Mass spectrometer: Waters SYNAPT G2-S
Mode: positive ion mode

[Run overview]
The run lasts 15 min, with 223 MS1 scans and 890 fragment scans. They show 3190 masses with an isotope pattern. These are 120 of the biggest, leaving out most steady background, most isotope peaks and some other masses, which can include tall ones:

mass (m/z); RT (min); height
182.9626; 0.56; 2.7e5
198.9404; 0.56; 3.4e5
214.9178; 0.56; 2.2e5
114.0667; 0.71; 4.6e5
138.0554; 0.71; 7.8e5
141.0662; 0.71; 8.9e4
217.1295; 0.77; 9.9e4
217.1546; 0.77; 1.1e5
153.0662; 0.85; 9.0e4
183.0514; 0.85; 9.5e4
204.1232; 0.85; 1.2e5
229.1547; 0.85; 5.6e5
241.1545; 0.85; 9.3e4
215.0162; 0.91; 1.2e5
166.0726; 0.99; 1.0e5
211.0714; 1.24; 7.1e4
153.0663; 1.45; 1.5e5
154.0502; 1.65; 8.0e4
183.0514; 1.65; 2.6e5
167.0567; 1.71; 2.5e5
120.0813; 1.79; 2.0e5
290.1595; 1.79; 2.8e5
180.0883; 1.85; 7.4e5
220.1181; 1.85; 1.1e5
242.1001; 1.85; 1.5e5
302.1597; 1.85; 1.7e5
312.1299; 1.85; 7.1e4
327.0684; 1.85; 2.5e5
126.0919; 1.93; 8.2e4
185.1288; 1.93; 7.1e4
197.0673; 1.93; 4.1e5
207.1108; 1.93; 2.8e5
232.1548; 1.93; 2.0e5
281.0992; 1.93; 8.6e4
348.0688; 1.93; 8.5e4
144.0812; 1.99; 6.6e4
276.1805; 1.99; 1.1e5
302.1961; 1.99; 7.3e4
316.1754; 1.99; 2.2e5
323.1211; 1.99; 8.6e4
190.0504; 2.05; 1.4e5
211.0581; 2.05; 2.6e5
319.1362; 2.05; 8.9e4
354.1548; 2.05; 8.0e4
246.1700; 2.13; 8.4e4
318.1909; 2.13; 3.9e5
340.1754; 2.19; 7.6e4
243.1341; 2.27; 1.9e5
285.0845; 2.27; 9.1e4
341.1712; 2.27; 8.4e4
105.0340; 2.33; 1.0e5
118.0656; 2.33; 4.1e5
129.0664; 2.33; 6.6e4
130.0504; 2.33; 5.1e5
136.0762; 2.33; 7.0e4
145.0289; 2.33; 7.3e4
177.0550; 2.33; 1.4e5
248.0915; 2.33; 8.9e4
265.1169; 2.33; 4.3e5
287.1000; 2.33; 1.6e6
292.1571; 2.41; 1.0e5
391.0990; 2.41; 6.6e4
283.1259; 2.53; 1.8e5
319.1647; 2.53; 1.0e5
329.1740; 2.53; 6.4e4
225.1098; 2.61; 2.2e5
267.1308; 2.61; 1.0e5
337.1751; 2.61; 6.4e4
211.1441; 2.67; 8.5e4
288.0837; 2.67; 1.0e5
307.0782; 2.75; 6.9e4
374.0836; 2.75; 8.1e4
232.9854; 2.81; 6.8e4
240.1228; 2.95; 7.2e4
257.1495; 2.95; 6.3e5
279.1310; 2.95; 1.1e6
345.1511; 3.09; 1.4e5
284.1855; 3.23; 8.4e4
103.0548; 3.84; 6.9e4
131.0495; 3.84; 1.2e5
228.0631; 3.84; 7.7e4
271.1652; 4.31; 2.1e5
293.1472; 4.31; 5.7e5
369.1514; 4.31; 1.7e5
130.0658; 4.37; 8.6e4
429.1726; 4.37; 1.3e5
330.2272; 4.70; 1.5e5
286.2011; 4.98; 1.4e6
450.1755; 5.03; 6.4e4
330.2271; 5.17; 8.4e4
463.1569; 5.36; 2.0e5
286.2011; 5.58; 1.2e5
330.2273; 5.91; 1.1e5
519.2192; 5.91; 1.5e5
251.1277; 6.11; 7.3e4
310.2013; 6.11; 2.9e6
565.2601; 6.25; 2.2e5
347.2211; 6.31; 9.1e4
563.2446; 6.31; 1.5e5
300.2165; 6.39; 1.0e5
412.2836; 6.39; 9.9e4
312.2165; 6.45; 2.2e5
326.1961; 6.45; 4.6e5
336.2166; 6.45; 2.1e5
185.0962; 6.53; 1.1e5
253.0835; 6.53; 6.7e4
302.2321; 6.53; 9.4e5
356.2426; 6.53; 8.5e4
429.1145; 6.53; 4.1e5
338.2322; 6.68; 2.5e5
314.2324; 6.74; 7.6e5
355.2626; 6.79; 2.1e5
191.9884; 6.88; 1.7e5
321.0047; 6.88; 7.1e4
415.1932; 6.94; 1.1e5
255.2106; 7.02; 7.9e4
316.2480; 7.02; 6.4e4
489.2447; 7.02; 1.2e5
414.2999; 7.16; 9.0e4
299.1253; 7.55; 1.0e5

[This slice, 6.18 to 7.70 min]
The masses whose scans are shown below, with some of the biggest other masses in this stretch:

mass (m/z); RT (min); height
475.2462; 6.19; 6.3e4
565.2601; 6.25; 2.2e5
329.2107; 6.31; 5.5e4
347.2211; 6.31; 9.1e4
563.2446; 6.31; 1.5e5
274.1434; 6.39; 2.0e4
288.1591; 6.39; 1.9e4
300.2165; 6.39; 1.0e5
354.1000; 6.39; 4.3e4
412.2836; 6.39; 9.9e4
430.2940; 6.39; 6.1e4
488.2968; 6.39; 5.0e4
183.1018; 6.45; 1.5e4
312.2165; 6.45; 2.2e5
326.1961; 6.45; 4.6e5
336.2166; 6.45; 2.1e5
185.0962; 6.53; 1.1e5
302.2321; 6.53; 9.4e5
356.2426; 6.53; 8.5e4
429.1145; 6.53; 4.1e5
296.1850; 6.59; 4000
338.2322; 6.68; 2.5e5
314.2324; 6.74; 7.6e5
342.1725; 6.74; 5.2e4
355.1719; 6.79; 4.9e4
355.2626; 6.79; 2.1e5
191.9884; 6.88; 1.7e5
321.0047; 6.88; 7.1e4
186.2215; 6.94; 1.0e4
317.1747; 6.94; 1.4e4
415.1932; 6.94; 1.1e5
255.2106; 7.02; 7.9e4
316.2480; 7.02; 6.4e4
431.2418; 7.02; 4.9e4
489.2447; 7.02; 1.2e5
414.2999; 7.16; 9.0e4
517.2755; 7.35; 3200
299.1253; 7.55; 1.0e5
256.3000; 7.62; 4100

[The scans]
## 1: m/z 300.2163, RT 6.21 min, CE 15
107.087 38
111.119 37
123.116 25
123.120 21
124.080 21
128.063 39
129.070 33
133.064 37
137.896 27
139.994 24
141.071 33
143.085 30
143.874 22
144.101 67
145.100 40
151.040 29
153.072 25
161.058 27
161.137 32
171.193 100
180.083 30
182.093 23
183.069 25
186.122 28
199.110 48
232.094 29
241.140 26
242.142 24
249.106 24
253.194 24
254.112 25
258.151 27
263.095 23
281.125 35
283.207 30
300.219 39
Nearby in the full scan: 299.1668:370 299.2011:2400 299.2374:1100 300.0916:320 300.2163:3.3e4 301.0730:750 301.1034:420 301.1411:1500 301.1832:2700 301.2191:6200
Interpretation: Ion formula C16H30NO4+; adduct and structure open. A better scan would help confirm this. Much of the strong signal is not assigned to this ion.

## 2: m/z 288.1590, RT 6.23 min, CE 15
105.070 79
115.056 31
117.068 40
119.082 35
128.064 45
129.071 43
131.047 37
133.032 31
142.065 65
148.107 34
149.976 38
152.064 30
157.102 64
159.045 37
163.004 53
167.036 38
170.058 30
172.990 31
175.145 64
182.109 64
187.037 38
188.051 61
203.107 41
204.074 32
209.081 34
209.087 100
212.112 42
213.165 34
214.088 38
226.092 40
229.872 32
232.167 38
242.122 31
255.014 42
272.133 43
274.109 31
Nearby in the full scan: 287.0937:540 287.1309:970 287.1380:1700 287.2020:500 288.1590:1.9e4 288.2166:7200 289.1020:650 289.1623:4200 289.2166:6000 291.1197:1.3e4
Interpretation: Best ion formula, uncertain: C17H22NO3+. Much of the strong signal is not assigned to this ion.

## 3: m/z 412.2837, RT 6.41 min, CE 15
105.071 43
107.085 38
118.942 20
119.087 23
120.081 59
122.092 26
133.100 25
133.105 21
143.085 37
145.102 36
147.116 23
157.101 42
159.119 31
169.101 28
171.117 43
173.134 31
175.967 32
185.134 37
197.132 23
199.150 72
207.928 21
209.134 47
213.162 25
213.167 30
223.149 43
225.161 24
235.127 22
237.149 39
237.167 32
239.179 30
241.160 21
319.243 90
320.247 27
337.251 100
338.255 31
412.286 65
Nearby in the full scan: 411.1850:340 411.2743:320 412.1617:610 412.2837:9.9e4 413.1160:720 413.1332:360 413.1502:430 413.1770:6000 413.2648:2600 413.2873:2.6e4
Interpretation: Best ion formula, uncertain: C26H38NO3+. A better scan would help confirm this. Confidence 0.80.
Peaks: 412.286 = C26H38NO3+ precursor; 337.251 = C24H33O+ (C2H5NO2 lost); 319.243 = C24H31+ (C2H7NO3 lost); 241.160 = C17H21O+; 239.179 = C18H23+; 237.149 = C14H21O3+; 223.149 = C17H19+; 209.134 = C16H17+; 197.132 = C15H17+; 185.134 = C14H17+; 173.134 = C13H17+; 171.117 = C13H15+; 169.101 = C13H13+; 157.101 = C12H13+; 147.116 = C11H15+; 145.102 = C11H13+; 143.085 = C11H11+; 133.100 = C10H13+; 120.081 = C8H10N+; 119.087 = C9H11+; 107.085 = C8H11+; 105.071 = C8H9+

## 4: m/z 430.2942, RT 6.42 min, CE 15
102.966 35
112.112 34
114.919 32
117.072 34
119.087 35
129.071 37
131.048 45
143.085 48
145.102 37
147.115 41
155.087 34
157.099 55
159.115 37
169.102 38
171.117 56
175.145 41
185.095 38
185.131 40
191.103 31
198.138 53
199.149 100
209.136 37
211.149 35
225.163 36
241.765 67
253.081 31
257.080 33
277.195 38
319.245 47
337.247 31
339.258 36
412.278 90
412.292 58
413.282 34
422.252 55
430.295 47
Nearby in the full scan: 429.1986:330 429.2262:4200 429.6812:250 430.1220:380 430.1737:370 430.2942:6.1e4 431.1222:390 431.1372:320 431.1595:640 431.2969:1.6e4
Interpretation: Best ion formula, uncertain: C26H40NO4+. A better scan would help confirm this.

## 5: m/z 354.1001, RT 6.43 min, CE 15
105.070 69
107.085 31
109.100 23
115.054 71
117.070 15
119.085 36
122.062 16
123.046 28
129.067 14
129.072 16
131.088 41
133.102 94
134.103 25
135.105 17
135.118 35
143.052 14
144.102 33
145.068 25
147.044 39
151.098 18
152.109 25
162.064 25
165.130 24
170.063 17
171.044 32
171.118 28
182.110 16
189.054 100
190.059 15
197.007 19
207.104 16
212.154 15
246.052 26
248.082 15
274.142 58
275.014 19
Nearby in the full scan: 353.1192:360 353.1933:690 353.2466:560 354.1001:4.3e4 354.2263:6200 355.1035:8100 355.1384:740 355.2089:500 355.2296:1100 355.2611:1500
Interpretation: Likely formula C16H19NO6S ([M+H]+, ion C16H20NO6S+). A better scan would help confirm this. Confidence 0.88.
Peaks: 274.142 = C16H20NO3+ (SO3 lost); 197.007 = C8H5O6+; 189.054 = C11H9O3+; 171.118 = C13H15+; 171.044 = C11H7O2+; 170.063 = C8H12NOS+; 147.044 = C9H7O2+; 145.068 = C7H13OS+; 144.102 = C7H14NO2+; 143.052 = C7H11OS+; 135.118 = C10H15+; 133.102 = C10H13+; 131.088 = C7H15S+; 119.085 = C9H11+; 117.070 = C9H9+; 115.054 = C9H7+; 107.085 = C8H11+; 105.070 = C8H9+

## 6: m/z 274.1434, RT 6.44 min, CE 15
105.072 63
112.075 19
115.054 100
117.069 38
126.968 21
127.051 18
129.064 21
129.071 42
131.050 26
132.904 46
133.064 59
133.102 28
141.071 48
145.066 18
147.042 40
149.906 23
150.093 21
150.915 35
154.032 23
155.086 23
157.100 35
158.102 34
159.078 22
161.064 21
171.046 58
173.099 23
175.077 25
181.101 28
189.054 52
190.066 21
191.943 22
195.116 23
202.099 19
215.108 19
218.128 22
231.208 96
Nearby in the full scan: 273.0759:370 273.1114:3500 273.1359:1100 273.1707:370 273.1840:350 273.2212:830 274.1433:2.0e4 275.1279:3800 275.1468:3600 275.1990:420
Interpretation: Appears at about the same time as scan 5, which has this ion among its fragments, so it may be a piece broken off in the ion source. Going by this scan only: Best ion formula, uncertain: C16H20NO3+. Much of the strong signal is not assigned to this ion.

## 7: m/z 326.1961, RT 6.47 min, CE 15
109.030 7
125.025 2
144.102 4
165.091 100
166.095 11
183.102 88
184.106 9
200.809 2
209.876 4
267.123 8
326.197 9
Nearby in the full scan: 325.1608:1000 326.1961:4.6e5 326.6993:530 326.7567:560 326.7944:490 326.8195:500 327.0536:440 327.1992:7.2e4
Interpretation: Best ion formula, uncertain: C17H28NO5+. Confidence 0.88.
Peaks: 326.197 = C17H28NO5+ precursor; 267.123 = C14H19O5+ (C3H9N lost); 183.102 = C10H15O3+; 165.091 = C10H13O2+; 109.030 = C6H5O2+

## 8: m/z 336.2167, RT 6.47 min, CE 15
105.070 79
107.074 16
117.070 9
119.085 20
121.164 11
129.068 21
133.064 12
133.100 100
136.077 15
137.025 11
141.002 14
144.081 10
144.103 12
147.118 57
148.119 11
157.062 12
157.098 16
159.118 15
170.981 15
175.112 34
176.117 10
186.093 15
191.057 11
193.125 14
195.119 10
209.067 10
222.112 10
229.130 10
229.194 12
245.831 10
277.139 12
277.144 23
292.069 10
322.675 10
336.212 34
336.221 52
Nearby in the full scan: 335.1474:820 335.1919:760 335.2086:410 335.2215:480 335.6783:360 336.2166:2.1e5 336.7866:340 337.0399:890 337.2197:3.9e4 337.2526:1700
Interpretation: Best ion formula, uncertain: C19H30NO4+. Confidence 0.60.
Peaks: 336.221 = C19H30NO4+ precursor; 277.144 = C16H21O4+ (C3H9N lost); 229.194 = C17H25+; 222.112 = C12H16NO3+; 175.112 = C12H15O+; 159.118 = C12H15+; 147.118 = C11H15+; 144.103 = C7H14NO2+; 144.081 = C10H10N+; 136.077 = C8H10NO+; 133.100 = C10H13+; 133.064 = C9H9O+; 119.085 = C9H11+; 117.070 = C9H9+; 105.070 = C8H9+

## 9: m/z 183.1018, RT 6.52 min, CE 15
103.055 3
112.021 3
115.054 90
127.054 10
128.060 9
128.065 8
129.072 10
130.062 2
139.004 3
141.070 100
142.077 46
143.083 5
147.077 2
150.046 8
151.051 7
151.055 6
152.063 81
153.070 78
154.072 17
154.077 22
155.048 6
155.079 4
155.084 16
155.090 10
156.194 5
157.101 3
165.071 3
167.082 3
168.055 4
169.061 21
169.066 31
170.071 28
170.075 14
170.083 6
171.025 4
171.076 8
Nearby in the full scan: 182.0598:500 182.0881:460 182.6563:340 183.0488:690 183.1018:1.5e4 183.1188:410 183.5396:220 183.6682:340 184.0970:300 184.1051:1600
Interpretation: Best ion formula, uncertain: C10H15O3+. A better scan would help confirm this. Much of the strong signal is not assigned to this ion.

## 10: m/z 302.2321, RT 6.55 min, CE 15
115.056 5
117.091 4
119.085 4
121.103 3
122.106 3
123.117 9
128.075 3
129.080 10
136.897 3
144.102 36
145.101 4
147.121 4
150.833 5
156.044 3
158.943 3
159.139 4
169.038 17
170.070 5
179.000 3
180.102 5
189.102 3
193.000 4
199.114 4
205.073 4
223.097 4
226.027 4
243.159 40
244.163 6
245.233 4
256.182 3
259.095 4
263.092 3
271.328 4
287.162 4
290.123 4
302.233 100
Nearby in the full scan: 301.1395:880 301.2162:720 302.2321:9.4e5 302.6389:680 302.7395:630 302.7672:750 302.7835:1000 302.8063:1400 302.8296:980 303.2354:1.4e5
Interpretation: Probably CAR 9:0, C16H31NO4, as [M+H]+. Confidence 0.75.
Peaks: 302.233 = C16H32NO4+ precursor; 243.159 = C13H23O4+ (C3H9N lost); 159.139 = C9H19O2+; 145.101 = C11H13+; 144.102 = C7H14NO2+; 123.117 = C9H15+; 119.085 = C9H11+; 117.091 = C6H13O2+

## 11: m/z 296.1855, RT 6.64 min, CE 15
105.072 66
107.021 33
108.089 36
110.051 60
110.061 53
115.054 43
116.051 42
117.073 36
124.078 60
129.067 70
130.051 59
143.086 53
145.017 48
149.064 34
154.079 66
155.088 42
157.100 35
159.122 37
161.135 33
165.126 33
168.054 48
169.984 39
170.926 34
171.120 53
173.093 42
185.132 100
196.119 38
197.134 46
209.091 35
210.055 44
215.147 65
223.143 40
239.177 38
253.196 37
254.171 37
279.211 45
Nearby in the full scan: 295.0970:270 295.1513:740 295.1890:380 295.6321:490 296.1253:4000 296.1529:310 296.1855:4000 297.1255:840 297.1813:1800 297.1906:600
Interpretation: Best ion formula, uncertain: C16H26NO4+. Much of the strong signal is not assigned to this ion. The spectrum may be mixed.

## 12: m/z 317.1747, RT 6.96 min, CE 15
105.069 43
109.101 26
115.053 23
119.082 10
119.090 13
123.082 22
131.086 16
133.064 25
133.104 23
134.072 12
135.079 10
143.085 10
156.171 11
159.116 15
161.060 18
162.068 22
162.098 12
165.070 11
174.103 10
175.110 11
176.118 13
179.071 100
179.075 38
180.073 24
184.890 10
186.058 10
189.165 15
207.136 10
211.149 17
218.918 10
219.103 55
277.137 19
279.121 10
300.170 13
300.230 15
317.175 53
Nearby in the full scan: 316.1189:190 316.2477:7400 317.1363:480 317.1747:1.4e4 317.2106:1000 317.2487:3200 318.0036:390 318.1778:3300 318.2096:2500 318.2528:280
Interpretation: Best ion formula, uncertain: C19H25O4+. Confidence 0.63.
Peaks: 317.175 = C19H25O4+ precursor; 219.103 = C13H15O3+ (C6H10O lost); 211.149 = C16H19+; 189.165 = C14H21+; 179.071 = C10H11O3+; 165.070 = C13H9+; 161.060 = C10H9O2+; 159.116 = C12H15+; 143.085 = C11H11+; 133.064 = C9H9O+; 131.086 = C10H11+; 115.053 = C9H7+; 109.101 = C8H13+; 105.069 = C8H9+

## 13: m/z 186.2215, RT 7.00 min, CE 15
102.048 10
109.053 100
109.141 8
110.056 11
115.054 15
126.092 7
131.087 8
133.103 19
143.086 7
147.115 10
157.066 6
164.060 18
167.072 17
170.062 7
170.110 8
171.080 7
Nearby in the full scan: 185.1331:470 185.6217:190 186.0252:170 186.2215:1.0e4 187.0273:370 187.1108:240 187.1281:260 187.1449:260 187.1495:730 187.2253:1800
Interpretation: Best ion formula, uncertain: C12H28N+. Much of the strong signal is not assigned to this ion.

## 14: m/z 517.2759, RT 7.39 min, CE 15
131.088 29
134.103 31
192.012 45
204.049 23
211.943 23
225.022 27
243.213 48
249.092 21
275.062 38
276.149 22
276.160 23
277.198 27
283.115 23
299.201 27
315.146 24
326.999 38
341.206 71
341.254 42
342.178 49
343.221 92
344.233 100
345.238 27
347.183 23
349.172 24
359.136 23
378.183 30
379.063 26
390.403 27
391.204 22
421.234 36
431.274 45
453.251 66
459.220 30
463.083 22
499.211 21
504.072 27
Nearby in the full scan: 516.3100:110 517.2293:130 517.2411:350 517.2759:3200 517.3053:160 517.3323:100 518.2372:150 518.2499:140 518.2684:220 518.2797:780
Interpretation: Mass differences fit C3H2O3 to 431.274.

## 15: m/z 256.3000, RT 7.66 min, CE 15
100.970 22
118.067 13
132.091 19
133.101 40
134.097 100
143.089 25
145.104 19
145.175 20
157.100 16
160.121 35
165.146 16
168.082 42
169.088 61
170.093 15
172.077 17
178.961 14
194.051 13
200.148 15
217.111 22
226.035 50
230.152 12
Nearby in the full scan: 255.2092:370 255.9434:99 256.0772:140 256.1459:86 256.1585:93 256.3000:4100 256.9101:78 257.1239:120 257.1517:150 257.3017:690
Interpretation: Best ion formula, uncertain: C17H38N+. Much of the strong signal is not assigned to this ion.

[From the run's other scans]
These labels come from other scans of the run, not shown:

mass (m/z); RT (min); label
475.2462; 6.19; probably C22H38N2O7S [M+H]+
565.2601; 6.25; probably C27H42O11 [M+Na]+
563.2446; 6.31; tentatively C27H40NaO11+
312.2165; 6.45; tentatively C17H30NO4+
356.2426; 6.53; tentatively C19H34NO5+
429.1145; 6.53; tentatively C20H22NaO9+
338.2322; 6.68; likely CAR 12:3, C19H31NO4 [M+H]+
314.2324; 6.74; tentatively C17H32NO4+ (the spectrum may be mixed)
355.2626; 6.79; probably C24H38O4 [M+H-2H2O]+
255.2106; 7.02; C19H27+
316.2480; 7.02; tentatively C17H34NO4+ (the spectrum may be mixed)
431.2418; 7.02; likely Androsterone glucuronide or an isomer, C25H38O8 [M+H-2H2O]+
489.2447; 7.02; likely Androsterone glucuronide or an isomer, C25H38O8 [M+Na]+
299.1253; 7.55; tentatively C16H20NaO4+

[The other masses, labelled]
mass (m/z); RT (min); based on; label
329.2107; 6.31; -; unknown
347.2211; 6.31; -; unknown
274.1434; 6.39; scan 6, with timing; C16H20NO3+, probably an in-source fragment of the molecule that gives 354.1000 (C16H19NO6S)
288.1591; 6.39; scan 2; tentatively C17H22NO3+ (the spectrum may be mixed)
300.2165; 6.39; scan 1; probably C16H30NO4+ (the spectrum may be mixed)
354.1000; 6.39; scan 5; probably C16H19NO6S [M+H]+
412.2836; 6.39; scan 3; tentatively C26H38NO3+
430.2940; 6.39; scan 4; tentatively C26H40NO4+
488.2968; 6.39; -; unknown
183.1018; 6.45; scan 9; tentatively C10H15O3+ (the spectrum may be mixed)
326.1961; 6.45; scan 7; tentatively C17H28NO5+
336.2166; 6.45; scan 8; tentatively C19H30NO4+
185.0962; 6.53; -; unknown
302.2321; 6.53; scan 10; likely CAR 9:0, C16H31NO4 [M+H]+
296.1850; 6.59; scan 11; tentatively C16H26NO4+ (the spectrum may be mixed)
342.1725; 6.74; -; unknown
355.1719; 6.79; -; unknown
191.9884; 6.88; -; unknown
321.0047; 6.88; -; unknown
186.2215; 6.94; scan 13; tentatively C12H28N+ (the spectrum may be mixed)
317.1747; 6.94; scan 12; tentatively C19H25O4+
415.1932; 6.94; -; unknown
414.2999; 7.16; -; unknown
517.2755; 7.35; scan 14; unknown
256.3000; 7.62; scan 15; tentatively C17H38N+ (the spectrum may be mixed)

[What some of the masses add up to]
- At 6.39 min, 2 masses probably come from one molecule, C16H19NO6S: 354.1000 [M+H]+ and 274.1434 fragment.